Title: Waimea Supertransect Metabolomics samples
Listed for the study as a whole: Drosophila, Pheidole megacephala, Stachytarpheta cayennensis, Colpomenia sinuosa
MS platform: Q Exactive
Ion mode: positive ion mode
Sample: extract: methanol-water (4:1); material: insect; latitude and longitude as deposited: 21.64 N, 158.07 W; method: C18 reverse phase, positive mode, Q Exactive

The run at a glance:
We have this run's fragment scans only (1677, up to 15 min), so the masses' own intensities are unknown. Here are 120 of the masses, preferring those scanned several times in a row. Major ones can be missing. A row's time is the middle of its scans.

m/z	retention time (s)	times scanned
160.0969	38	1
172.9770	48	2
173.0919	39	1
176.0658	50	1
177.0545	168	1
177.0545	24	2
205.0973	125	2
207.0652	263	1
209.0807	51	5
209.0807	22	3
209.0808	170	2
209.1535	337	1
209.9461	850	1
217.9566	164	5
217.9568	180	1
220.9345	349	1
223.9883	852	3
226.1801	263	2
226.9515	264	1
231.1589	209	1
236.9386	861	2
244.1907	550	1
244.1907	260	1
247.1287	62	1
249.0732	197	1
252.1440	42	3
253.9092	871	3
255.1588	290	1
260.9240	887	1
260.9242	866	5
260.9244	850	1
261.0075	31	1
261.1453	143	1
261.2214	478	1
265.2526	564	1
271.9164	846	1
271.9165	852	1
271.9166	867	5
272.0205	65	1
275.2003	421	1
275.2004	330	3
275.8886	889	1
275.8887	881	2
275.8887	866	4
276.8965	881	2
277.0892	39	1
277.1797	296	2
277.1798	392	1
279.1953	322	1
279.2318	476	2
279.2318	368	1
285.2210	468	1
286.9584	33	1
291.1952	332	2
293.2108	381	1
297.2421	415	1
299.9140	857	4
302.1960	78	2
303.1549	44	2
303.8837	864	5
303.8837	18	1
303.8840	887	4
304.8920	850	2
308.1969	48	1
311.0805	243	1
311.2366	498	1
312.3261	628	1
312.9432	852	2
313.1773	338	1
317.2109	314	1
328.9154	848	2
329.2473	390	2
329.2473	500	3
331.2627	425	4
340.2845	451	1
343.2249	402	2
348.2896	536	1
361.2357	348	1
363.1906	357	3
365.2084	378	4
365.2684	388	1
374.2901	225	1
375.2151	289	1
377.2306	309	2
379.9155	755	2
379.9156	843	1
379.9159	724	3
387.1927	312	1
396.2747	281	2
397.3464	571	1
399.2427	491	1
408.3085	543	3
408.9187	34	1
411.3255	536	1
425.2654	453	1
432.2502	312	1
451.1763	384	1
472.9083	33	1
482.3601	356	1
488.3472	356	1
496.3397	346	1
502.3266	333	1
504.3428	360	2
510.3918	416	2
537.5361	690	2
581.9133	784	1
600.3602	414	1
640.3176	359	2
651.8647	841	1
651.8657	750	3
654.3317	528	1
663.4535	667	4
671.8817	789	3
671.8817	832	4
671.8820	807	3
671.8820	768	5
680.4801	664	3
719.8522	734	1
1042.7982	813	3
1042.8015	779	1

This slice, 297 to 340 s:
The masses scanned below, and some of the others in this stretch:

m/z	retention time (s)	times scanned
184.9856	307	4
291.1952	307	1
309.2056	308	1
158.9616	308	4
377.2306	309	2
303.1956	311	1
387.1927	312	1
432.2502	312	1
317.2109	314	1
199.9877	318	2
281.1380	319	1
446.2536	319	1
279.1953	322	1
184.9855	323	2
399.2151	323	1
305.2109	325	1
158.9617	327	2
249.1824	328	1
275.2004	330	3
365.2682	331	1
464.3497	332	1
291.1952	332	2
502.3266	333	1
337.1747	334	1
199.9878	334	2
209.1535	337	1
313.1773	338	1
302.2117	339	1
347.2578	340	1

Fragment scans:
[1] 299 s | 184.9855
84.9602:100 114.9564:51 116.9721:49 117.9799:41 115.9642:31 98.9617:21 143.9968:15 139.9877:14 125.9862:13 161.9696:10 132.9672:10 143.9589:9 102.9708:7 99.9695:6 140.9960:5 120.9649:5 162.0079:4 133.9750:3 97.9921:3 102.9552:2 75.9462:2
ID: Likely inorganic or metal-containing ion.

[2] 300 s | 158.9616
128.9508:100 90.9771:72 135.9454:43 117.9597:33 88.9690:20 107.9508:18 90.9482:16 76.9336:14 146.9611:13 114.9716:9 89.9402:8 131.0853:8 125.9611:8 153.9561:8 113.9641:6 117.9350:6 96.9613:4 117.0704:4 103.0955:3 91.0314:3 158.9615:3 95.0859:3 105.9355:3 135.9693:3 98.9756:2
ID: Likely salt cluster ion.

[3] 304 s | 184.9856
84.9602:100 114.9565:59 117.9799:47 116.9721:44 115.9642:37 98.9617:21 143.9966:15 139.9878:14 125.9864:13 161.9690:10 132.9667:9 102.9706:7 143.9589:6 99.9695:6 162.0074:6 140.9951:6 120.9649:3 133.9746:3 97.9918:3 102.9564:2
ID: Likely inorganic or metal-containing ion.

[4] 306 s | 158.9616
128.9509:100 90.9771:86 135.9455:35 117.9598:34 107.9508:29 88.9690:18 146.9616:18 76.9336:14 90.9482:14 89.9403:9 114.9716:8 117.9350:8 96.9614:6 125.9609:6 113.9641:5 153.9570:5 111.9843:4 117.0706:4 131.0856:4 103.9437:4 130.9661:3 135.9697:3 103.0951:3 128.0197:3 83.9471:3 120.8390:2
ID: Likely salt cluster ion.

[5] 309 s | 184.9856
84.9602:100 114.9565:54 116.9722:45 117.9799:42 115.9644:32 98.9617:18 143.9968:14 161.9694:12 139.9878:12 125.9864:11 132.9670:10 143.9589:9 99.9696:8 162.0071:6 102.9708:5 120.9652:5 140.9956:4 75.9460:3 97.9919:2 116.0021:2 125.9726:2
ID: Likely inorganic or metal-containing ion.

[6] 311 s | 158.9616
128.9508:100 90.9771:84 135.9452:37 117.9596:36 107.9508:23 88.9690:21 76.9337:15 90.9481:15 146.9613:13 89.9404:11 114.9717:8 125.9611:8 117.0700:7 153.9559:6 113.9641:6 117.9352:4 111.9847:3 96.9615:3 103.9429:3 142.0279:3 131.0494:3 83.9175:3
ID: Likely salt cluster ion.

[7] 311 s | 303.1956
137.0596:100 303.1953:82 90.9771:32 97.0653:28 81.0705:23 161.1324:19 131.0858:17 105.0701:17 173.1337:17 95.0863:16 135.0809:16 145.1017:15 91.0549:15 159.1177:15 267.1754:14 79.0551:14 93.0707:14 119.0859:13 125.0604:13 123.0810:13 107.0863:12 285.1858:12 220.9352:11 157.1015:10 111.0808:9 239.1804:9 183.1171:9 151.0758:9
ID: Ion C19H27O3+, likely [M+H]+ of C19H26O3; structure open. Likely class: Steroids and steroid derivatives.
Peak assignments: 303.1953 = C19H27O3+ (precursor) | 285.1858 = C19H25O2+ | 267.1754 = C19H23O+ | 239.1804 = C18H23+ | 183.1171 = C14H15+ | 173.1337 = C13H17+ | 161.1324 = C12H17+ | 159.1177 = C12H15+ | 157.1015 = C12H13+ | 151.0758 = C9H11O2+ | 145.1017 = C11H13+ | 137.0596 = C8H9O2+ | 135.0809 = C9H11O+ | 131.0858 = C10H11+ | 125.0604 = C7H9O2+ | 123.0810 = C8H11O+ | 119.0859 = C9H11+ | 111.0808 = C7H11O+ | 107.0863 = C8H11+ | 105.0701 = C8H9+ | 97.0653 = C6H9O+ | 95.0863 = C7H11+ | 93.0707 = C7H9+ | 91.0549 = C7H7+ | 81.0705 = C6H9+ | 79.0551 = C6H7+

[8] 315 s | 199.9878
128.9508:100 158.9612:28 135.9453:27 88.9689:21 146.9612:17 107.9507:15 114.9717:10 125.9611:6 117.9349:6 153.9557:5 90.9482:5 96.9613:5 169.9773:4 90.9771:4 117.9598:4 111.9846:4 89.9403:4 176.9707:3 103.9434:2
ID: Likely inorganic or metal-containing ion.

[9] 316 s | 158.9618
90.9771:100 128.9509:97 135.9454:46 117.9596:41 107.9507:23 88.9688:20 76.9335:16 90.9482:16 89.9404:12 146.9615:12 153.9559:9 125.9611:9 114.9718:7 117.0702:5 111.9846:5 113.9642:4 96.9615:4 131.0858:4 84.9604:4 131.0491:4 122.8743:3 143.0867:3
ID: Likely salt cluster ion.

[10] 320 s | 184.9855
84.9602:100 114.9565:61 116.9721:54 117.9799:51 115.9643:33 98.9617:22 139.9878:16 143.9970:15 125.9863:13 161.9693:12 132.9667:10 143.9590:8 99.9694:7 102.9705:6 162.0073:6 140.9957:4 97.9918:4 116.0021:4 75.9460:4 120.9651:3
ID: Likely inorganic or metal-containing ion.

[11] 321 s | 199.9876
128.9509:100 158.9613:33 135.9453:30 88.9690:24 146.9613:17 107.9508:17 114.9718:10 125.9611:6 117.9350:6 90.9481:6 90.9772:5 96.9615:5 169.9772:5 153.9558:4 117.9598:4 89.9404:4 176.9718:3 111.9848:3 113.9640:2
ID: Likely inorganic or metal-containing ion.

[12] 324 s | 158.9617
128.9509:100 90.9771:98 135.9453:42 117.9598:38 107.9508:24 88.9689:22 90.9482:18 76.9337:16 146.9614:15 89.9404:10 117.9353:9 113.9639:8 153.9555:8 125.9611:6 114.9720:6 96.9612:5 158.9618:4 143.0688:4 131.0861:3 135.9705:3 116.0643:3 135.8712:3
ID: Likely salt cluster ion.

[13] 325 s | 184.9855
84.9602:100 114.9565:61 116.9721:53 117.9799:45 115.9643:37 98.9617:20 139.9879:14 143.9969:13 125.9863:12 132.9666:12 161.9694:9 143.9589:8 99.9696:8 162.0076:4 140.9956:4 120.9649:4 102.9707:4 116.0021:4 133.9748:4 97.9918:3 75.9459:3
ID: Likely inorganic or metal-containing ion.

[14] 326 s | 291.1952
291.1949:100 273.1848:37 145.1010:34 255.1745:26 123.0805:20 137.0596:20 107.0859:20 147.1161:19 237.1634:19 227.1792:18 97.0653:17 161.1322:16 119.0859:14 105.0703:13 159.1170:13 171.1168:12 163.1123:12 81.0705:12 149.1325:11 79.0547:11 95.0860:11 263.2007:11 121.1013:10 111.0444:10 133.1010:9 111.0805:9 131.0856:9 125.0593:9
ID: Tentatively oxabolone, CC12CCC3C4CCC(=O)C(O)=C4CCC3C1CCC2O (C18H26O3, [M+H]+).
Peak assignments: 291.1949 = C18H27O3+ (precursor) | 273.1848 = C18H25O2+ | 263.2007 = C17H27O2+ | 255.1745 = C18H23O+ | 237.1634 = C18H21+ | 227.1792 = C17H23+ | 171.1168 = C13H15+ | 163.1123 = C11H15O+ | 161.1322 = C12H17+ | 159.1170 = C12H15+ | 149.1325 = C11H17+ | 147.1161 = C11H15+ | 145.1010 = C11H13+ | 137.0596 = C8H9O2+ | 133.1010 = C10H13+ | 131.0856 = C10H11+ | 125.0593 = C7H9O2+ | 123.0805 = C8H11O+ | 121.1013 = C9H13+ | 119.0859 = C9H11+ | 111.0805 = C7H11O+ | 111.0444 = C6H7O2+ | 107.0859 = C8H11+ | 105.0703 = C8H9+ | 97.0653 = C6H9O+ | 95.0860 = C7H11+ | 81.0705 = C6H9+ | 79.0547 = C6H7+
Possible structures for C18H26O3 [M+H]+ (probability): oxabolone, CC12CCC3C4CCC(=O)C(O)=C4CCC3C1CCC2O, p=0.69 | CC12CCC3C(CCC4=C(O)C(=O)CCC43C)C1CCO2, p=0.09 | something else, p=0.22

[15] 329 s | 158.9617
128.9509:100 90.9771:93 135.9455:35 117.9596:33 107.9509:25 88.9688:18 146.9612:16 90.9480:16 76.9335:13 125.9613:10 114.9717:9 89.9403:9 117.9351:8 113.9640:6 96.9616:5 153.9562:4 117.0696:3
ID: Likely salt cluster ion.

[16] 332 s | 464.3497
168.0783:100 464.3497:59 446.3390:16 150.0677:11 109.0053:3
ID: The ion is C24H51NO5P+.
Peak assignments: 464.3497 = C24H51NO5P+ (precursor) | 446.3390 = C24H49NO4P+ | 168.0783 = C5H15NO3P+

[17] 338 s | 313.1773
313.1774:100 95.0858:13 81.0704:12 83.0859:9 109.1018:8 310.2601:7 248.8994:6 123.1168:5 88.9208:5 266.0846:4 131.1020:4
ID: Ion formula probably C18H26NaO3+.
Peak assignments: 313.1774 = C18H26NaO3+ (precursor) | 123.1168 = C9H15+ | 109.1018 = C8H13+ | 95.0858 = C7H11+ | 83.0859 = C6H11+ | 81.0704 = C6H9+

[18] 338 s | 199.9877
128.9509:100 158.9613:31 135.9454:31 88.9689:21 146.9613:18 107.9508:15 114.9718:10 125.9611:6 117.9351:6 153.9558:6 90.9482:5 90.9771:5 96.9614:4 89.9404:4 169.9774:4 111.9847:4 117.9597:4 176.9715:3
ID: Likely inorganic or metal-containing ion.

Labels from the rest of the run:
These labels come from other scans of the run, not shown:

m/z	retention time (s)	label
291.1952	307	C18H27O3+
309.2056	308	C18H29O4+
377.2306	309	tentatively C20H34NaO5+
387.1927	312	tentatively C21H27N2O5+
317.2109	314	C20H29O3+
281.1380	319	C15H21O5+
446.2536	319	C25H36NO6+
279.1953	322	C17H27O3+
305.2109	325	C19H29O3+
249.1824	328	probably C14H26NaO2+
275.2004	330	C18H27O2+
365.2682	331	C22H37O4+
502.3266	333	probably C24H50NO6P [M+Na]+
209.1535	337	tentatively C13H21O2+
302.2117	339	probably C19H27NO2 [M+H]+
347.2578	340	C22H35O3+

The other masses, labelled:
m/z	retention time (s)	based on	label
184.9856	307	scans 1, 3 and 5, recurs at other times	probably an inorganic or metal-containing ion (perhaps background, or a peak's tail)
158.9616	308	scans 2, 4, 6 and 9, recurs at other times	probably a salt cluster ion (perhaps background, or a peak's tail)
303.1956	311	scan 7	probably C19H26O3 [M+H]+
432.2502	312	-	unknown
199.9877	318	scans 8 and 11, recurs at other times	probably an inorganic or metal-containing ion (perhaps background, or a peak's tail)
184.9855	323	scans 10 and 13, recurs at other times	probably an inorganic or metal-containing ion (perhaps background, or a peak's tail)
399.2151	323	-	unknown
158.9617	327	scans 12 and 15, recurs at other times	probably a salt cluster ion (perhaps background, or a peak's tail)
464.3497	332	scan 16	C24H51NO5P+
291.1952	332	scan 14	tentatively oxabolone, C18H26O3 [M+H]+
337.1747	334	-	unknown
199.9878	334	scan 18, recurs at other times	probably an inorganic or metal-containing ion (perhaps background, or a peak's tail)
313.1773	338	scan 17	tentatively C18H26NaO3+